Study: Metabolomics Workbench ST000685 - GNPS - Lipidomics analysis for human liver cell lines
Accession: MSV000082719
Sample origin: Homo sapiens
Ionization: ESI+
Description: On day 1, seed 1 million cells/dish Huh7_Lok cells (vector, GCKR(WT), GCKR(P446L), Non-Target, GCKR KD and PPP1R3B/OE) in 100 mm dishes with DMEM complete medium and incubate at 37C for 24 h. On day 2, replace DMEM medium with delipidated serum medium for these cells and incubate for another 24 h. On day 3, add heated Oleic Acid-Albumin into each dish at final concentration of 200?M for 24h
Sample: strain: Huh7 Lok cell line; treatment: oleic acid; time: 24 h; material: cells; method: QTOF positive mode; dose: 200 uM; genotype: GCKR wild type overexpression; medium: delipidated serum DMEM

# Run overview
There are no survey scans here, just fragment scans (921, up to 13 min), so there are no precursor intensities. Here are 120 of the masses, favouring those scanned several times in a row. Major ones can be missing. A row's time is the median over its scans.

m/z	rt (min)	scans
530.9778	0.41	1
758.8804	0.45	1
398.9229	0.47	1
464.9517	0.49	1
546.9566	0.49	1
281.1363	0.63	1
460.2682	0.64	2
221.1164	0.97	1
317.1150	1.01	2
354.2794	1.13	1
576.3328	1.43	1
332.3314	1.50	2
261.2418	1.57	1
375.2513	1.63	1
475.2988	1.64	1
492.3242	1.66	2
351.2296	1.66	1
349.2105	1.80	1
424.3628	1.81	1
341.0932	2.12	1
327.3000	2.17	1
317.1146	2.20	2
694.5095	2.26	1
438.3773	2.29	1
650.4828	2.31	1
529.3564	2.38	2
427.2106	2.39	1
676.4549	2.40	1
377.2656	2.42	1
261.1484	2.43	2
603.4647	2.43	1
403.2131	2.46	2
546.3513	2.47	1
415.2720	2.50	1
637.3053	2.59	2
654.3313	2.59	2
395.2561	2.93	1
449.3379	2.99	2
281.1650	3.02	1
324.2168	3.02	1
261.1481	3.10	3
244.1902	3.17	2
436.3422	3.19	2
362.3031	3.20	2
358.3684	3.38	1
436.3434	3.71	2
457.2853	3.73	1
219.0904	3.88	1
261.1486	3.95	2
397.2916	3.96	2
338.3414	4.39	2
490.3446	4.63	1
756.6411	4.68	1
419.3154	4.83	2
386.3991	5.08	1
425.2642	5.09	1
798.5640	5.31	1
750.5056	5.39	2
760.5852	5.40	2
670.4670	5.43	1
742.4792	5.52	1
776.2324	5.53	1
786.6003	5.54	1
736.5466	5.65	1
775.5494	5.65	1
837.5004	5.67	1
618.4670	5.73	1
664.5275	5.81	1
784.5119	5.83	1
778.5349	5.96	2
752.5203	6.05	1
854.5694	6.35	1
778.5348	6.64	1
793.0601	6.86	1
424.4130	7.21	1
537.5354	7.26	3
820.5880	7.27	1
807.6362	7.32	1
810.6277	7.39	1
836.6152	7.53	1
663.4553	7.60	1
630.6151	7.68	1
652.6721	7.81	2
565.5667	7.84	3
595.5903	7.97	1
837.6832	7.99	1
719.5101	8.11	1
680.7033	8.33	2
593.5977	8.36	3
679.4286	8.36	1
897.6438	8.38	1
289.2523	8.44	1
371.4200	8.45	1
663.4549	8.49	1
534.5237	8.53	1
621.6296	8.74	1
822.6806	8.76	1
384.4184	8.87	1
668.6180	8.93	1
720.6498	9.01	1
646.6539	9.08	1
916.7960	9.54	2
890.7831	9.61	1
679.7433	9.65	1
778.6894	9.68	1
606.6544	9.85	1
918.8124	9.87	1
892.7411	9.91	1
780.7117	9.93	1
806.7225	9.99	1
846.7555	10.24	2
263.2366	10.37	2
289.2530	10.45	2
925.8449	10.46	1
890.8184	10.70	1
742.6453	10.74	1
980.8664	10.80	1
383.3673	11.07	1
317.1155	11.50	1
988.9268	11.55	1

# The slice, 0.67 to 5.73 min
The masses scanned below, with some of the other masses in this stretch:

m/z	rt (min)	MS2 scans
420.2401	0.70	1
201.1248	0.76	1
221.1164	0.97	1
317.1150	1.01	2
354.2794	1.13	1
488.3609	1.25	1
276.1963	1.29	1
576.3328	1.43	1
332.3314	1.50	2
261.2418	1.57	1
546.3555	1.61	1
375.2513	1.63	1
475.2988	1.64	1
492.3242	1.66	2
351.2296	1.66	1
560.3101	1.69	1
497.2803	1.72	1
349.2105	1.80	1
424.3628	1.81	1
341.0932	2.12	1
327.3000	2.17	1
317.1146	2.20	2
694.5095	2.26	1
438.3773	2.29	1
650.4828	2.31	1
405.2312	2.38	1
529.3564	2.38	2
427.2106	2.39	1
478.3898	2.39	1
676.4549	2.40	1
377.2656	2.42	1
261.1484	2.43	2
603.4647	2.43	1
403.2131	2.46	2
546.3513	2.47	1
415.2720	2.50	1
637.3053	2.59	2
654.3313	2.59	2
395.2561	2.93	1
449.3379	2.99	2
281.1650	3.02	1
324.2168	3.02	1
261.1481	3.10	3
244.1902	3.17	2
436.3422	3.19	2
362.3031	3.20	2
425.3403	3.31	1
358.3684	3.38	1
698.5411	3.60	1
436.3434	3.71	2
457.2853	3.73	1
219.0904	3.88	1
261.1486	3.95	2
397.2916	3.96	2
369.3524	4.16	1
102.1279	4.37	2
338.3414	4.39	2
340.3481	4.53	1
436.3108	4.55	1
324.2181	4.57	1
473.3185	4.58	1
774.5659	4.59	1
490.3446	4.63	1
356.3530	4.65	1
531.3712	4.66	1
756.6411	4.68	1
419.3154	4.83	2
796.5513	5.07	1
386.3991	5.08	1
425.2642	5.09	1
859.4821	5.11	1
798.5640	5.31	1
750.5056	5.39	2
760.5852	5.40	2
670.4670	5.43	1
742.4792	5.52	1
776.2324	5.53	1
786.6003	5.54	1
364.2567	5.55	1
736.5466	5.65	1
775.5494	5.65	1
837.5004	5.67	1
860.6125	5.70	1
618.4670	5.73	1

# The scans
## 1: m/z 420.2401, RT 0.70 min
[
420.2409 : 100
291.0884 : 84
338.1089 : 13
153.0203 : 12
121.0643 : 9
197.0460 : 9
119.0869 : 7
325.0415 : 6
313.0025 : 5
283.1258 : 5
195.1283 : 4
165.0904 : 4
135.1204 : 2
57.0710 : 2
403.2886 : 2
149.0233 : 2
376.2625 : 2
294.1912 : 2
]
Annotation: [M+NH4]+ of C20H34O6S, probably entsufon, CC(C)(C)CC(C)(C)c1ccc(OCCOCCOCCS(=O)(=O)O)cc1.
Structure candidates for C20H34O6S [M+NH4]+, most likely first: entsufon, CC(C)(C)CC(C)(C)c1ccc(OCCOCCOCCS(=O)(=O)O)cc1 (0.78); none of these (0.22)
Peaks: 121.0643 = C8H9O+; 165.0904 = C10H13O2+; 197.0460 = C6H13O5S+ (*CCOCCOCCS(=O)(=O)O); 291.0884 = C12H19O6S+ (*c1ccc(OCCOCCOCCS(=O)(=O)O)cc1); 420.2409 = C20H38NO6S+ (precursor)

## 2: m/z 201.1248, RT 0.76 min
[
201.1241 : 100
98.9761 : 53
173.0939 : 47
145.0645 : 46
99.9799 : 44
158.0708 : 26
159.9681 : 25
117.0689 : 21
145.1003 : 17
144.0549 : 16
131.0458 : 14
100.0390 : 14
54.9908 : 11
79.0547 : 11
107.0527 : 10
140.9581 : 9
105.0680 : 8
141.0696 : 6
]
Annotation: Neutral losses: C2H4 to 173.0939. Low-mass fragments fit 141.0696 C11H9+, 100.0390 C4H6NO2+, 79.0547 C6H7+.

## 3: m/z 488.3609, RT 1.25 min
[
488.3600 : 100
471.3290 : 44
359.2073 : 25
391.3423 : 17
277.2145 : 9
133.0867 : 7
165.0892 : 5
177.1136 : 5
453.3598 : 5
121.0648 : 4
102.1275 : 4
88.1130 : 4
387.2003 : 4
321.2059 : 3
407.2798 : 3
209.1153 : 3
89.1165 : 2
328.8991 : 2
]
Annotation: [M+NH4]+ of C26H46O7, probably CC(C)(C)CC(C)(C)c1ccc(OCCOCCOCCOCCOCCOCCO)cc1. Class: Benzene and substituted derivatives.
Structure candidates for C26H46O7 [M+NH4]+, most likely first: CC(C)(C)CC(C)(C)c1ccc(OCCOCCOCCOCCOCCOCCO)cc1 (0.75); none of these (0.25)
Peaks: 121.0648 = C8H9O+; 209.1153 = C12H17O3+; 359.2073 = C18H31O7+ (*c1ccc(OCCOCCOCCOCCOCCOCCO)cc1); 391.3423 = C22H47O5+ (C4H3NO2 lost); 407.2798 = C24H39O5+; 471.3290 = C26H47O7+ (NH3 lost); 488.3600 = C26H50NO7+ (precursor)

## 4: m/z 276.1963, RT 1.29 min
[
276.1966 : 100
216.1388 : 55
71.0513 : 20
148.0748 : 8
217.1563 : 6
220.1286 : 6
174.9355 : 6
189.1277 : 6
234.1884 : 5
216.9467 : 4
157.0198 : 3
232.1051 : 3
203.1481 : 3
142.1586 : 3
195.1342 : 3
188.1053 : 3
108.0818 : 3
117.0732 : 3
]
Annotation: Likely formula C17H25NO2 ([M+H]+, ion C17H26NO2+).
Peaks: 108.0818 = C7H10N+; 142.1586 = C9H20N+; 148.0748 = C9H10NO+; 188.1053 = C12H14NO+ (C5H12O lost); 189.1277 = C13H17O+ (C4H9NO lost); 216.1388 = C14H18NO+ (C3H8O lost); 276.1966 = C17H26NO2+ (precursor)

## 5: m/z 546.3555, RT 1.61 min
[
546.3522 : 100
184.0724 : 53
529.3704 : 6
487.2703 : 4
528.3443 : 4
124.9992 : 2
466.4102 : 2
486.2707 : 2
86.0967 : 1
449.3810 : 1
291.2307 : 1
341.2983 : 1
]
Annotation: Tentatively the lipid LPC 20:3 (C28H52NO7P, [M+H]+).
Peaks: 124.9992 = C2H6O4P+; 184.0724 = C5H15NO4P+; 528.3443 = C28H51NO6P+ (H2O lost); 546.3522 = C28H53NO7P+ (precursor)

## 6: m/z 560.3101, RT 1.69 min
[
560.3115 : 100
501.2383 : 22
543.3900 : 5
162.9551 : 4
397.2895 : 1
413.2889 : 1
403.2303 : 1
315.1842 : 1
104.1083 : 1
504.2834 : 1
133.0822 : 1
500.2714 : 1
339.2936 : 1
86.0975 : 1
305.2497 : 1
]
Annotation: Tentative composition C29H48NNaO6P+. Another ion of the same compound would help confirm this.
Peaks: 501.2383 = C26H39NaO6P+ (C3H9N lost); 560.3115 = C29H48NNaO6P+ (precursor)

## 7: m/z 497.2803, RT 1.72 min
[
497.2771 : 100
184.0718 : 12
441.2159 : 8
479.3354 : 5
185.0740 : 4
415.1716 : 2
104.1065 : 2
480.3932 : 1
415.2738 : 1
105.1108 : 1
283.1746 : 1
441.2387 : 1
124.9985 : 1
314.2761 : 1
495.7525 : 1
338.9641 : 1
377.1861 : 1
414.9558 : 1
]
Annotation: Neutral losses: C4H8 to 441.2159. Low-mass fragments fit 104.1065 C5H14NO+. Often a marker: 104.1065 (choline); isomers are possible.

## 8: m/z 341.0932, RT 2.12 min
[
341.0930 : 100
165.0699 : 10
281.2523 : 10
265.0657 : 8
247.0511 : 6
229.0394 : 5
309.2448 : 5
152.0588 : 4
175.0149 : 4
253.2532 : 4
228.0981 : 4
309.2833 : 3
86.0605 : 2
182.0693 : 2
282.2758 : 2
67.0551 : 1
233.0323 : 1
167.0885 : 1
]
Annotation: Likely formula C19H17O4P ([M+H]+, ion C19H18O4P+).

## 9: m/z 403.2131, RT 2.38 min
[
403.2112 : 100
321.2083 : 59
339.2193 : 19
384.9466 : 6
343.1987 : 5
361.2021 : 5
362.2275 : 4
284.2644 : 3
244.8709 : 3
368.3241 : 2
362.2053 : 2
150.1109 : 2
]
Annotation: Ranked ion formulas (unconfirmed): C24H27N4O2+, score 0.14.

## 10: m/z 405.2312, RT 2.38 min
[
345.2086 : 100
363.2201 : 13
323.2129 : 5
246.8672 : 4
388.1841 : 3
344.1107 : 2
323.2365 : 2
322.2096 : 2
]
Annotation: Neutral losses: C2H2O to 363.2201, C2H4O2 to 345.2086.

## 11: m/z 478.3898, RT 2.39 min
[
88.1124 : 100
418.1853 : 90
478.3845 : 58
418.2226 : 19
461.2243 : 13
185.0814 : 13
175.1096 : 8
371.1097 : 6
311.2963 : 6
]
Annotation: Tentative composition C29H52NO4+.

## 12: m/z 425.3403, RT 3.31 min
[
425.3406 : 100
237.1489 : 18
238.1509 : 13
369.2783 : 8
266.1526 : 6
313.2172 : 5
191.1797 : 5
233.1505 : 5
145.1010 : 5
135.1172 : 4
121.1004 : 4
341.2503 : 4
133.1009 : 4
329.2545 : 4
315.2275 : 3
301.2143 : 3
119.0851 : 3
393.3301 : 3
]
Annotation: Neutral losses: C4H8 to 369.2783. Low-mass fragments fit 145.1010 C11H13+, 135.1172 C10H15+, 133.1009 C10H13+, 119.0851 C9H11+.

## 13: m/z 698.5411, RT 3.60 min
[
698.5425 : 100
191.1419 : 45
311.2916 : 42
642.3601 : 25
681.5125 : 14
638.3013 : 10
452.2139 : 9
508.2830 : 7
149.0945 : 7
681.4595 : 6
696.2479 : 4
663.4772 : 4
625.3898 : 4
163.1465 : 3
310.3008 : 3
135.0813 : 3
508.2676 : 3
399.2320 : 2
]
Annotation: [M+NH4]+ of C36H72O11; a weak lead is CCCCCCCCCCCCCCCCCC(=O)OCCOCCOCCOCCOCCOCCOCCOCCOCCO or something close to it.
Peaks: 135.0813 = C9H11O+; 149.0945 = C10H13O+; 163.1465 = C12H19+; 191.1419 = C13H19O+; 311.2916 = C20H39O2+; 681.5125 = C36H73O11+ (NH3 lost); 698.5425 = C36H76NO11+ (precursor)

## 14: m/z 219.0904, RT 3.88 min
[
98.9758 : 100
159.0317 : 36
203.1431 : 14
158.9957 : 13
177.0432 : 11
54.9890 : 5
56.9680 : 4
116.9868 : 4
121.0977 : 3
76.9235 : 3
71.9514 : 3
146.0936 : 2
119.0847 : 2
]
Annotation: Reads as metal adduct ion.

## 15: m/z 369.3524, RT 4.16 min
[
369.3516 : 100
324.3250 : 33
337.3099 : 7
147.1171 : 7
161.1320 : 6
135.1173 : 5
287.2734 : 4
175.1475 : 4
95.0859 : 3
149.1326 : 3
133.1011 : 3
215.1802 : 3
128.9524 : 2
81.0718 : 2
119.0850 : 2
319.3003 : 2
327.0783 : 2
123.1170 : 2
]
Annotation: The ion is C27H45+.

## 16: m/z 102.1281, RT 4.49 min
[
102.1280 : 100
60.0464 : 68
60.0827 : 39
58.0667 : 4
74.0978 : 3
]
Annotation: Tentative composition C6H16N+.

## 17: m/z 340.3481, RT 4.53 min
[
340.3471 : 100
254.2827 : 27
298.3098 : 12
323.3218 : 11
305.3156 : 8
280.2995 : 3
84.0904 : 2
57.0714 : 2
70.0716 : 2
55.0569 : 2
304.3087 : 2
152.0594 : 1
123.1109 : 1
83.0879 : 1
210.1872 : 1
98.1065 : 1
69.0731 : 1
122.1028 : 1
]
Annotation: Probably FA 22:1 amide, C22H43NO, as [M+H]+. The selected precursor is its M+2 isotope peak.

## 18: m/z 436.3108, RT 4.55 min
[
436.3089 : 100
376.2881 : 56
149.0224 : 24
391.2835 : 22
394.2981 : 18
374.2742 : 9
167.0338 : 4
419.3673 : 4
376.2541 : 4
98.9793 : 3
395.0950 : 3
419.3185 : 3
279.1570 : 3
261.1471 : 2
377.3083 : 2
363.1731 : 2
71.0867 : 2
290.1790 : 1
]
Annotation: Neutral losses: C2H2O to 394.2981, C2H4O2 to 376.2881.

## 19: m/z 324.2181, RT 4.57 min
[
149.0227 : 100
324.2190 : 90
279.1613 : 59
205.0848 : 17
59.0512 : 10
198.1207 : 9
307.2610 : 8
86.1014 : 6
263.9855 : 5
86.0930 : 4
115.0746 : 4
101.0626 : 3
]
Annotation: Tentative composition C18H30NO4+. The call may need more than this one scan.
Structure candidates for C18H26O4 [M+NH4]+, most likely first: Dipentyl phthalate, CCCCCOC(=O)c1ccccc1C(=O)OCCCCC (0.21); none of these (0.79)
Peaks: 149.0227 = C8H5O3+; 324.2190 = C18H30NO4+ (precursor)

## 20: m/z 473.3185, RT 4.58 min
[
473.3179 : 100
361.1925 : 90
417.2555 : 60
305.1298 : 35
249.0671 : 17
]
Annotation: Tentative composition C29H46O3P+.
Peaks: 249.0671 = C13H14O3P+; 305.1298 = C17H22O3P+; 361.1925 = C21H30O3P+; 417.2555 = C25H38O3P+ (C4H8 lost); 473.3179 = C29H46O3P+ (precursor)

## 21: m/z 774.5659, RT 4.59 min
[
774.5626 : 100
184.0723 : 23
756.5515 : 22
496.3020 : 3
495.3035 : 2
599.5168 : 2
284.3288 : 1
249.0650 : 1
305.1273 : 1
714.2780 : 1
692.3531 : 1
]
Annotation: Tentatively the lipid PC 34:2;O (C42H80NO9P, [M+H]+).
Peaks: 184.0723 = C5H15NO4P+; 249.0650 = C13H14O3P+; 284.3288 = C19H42N+; 495.3035 = C24H48O8P+; 496.3020 = C23H47NO8P+; 599.5168 = C36H72O4P+; 756.5515 = C42H79NO8P+ (H2O lost); 774.5626 = C42H81NO9P+ (precursor)

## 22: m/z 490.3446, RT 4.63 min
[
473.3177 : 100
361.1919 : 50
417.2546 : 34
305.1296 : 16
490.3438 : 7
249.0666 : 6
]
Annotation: Tentative composition C29H49NO3P+.
Peaks: 249.0666 = C13H14O3P+; 305.1296 = C17H22O3P+; 361.1919 = C21H30O3P+; 417.2546 = C25H38O3P+ (C4H11N lost); 473.3177 = C29H46O3P+ (NH3 lost); 490.3438 = C29H49NO3P+ (precursor)

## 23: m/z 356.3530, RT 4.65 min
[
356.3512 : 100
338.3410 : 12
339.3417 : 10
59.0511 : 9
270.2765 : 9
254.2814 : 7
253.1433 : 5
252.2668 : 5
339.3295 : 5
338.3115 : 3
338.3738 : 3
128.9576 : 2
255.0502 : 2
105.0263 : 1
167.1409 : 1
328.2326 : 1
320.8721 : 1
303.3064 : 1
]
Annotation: Likely formula C22H45NO2 ([M+H]+, ion C22H46NO2+).

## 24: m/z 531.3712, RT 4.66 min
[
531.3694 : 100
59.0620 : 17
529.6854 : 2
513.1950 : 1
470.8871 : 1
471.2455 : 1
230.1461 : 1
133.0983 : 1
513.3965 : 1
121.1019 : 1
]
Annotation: Tentative composition C31H52N2O3P+. Another ion of the same compound would help confirm this.

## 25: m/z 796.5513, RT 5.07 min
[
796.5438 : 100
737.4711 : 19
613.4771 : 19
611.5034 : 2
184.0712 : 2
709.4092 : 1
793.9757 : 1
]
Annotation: Tentatively the lipid PC 34:2;O (C42H80NO9P, [M+Na]+). A better scan would help confirm this.
Peaks: 737.4711 = C39H71NaO9P+ (C3H9N lost); 796.5438 = C42H80NNaO9P+ (precursor)

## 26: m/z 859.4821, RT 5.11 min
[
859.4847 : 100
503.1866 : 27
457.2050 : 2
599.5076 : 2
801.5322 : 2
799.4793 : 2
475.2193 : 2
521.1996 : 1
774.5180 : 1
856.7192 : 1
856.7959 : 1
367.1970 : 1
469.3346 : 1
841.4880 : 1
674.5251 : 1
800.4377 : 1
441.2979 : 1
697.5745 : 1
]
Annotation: Tentative composition C46H77KO10P+. Another ion of the same compound would help confirm this.

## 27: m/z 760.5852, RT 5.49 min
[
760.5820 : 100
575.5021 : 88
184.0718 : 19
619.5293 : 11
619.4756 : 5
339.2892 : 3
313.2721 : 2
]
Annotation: Tentative composition C42H83NO8P+.
Peaks: 184.0718 = C5H15NO4P+; 575.5021 = C37H67O4+; 619.5293 = C39H71O5+; 760.5820 = C42H83NO8P+ (precursor)

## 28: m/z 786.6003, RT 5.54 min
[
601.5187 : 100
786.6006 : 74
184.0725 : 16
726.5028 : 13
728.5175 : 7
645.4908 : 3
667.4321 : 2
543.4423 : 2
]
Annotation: Tentative composition C44H85NO8P+.
Peaks: 184.0725 = C5H15NO4P+; 601.5187 = C39H69O4+; 728.5175 = C40H75NO8P+ (C4H10 lost); 786.6006 = C44H85NO8P+ (precursor)

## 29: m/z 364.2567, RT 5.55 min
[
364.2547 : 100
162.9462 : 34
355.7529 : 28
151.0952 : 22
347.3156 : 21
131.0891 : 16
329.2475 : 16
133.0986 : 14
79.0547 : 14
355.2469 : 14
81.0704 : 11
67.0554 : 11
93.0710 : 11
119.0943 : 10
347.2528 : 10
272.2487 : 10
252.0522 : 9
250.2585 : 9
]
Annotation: Low-mass fragments fit 81.0704 C6H9+, 79.0547 C6H7+, 67.0554 C5H7+.

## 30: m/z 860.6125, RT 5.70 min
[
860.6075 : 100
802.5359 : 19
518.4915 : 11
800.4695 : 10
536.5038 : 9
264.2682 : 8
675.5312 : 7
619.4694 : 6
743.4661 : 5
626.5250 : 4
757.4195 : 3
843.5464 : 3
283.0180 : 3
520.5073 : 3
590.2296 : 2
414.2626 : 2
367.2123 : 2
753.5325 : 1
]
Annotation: Probably Hex2Cer 34:2;O2, C46H85NO13, as [M+H]+.
Peaks: 264.2682 = C18H34N+; 367.2123 = C20H31O6+; 414.2626 = C25H36NO4+; 518.4915 = C34H64NO2+; 520.5073 = C34H66NO2+; 536.5038 = C34H66NO3+; 753.5325 = C39H77O13+; 802.5359 = C42H76NO13+ (C4H10 lost); 860.6075 = C46H86NO13+ (precursor)

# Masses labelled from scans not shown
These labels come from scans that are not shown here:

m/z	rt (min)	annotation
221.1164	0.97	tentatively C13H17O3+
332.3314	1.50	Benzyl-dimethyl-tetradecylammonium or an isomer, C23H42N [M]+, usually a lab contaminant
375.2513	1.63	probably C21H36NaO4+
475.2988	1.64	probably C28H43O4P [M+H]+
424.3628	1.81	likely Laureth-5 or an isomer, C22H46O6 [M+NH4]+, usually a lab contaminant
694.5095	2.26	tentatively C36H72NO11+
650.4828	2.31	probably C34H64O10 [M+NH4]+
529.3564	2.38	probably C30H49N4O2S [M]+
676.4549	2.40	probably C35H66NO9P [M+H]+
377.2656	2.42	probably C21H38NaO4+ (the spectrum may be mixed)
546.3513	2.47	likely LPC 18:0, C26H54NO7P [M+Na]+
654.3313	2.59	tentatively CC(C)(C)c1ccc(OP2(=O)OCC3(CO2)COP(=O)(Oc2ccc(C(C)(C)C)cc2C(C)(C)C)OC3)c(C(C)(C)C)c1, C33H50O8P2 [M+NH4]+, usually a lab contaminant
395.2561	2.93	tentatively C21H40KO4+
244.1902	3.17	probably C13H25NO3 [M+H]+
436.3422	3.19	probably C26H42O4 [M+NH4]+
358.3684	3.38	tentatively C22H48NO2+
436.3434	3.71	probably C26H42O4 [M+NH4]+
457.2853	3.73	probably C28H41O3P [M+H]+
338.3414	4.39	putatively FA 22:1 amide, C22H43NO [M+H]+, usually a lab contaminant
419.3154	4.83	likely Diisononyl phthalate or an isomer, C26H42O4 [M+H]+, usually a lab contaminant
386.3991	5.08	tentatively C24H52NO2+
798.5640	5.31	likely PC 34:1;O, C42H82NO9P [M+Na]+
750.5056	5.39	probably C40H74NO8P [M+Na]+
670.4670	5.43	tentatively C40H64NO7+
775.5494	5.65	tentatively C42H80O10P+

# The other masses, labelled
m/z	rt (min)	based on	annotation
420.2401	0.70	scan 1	likely entsufon, C20H34O6S [M+NH4]+, usually a lab contaminant
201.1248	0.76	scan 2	unknown
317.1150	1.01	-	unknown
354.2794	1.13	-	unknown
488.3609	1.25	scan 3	likely CC(C)(C)CC(C)(C)c1ccc(OCCOCCOCCOCCOCCOCCO)cc1, C26H46O7 [M+NH4]+, usually a lab contaminant
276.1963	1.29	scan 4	probably C17H25NO2 [M+H]+
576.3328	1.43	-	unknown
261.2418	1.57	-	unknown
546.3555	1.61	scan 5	tentatively LPC 20:3, C28H52NO7P [M+H]+
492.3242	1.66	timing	probably [M+NH4]+ of the molecule that gives 475.2988 (C28H43O4P)
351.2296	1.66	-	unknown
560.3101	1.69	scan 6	tentatively C29H48NNaO6P+
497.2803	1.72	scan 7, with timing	probably [M+Na]+ of the molecule that gives 475.2988 (C28H43O4P)
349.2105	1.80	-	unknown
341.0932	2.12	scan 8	probably C19H17O4P [M+H]+
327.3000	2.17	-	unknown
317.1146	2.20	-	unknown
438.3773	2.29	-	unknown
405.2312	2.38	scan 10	unknown
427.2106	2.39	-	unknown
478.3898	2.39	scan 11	tentatively C29H52NO4+
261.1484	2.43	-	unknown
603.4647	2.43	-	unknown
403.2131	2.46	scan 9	unknown
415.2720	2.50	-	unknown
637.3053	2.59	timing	probably [M+H]+ of the molecule that gives 654.3313 (C33H50O8P2), usually a lab contaminant
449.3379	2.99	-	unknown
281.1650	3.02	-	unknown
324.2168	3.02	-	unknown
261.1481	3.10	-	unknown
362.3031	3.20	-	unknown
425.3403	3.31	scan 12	unknown
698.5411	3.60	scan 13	tentatively CCCCCCCCCCCCCCCCCC(=O)OCCOCCOCCOCCOCCOCCOCCOCCOCCO or an isomer, C36H72O11 [M+NH4]+, usually a lab contaminant
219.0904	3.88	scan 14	probably a metal adduct ion
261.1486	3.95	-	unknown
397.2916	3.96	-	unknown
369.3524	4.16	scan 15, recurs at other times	probably C27H45+ (perhaps background, or a peak's tail)
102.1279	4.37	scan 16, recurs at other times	tentatively C6H16N+ (perhaps background, or a peak's tail)
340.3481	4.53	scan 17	perhaps an isotope peak of C22H44NO+
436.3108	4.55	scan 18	unknown
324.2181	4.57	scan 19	tentatively C18H30NO4+
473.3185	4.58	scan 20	tentatively C29H46O3P+
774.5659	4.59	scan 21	tentatively PC 34:2;O, C42H80NO9P [M+H]+
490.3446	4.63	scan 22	tentatively C29H49NO3P+
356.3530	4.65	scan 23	probably C22H45NO2 [M+H]+
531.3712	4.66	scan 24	tentatively C31H52N2O3P+
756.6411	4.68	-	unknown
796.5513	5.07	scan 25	tentatively PC 34:2;O, C42H80NO9P [M+Na]+
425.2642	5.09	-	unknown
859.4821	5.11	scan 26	tentatively C46H77KO10P+
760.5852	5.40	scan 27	tentatively C42H83NO8P+
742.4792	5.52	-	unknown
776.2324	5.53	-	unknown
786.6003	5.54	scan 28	tentatively C44H85NO8P+
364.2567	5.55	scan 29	unknown
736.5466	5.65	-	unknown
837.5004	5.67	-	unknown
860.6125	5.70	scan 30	likely Hex2Cer 34:2;O2, C46H85NO13 [M+H]+
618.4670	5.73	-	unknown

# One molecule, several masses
- At 1.64 min, 3 masses probably come from one molecule, C28H43O4P: 475.2988 [M+H]+, 497.2803 [M+Na]+ and 492.3242 [M+NH4]+.
- At 2.59 min, 2 masses probably come from one molecule, tentatively CC(C)(C)c1ccc(OP2(=O)OCC3(CO2)COP(=O)(Oc2ccc(C(C)(C)C)cc2C(C)(C)C)OC3)c(C(C)(C)C)c1 (C33H50O8P2), usually a lab contaminant: 654.3313 [M+NH4]+ and 637.3053 [M+H]+.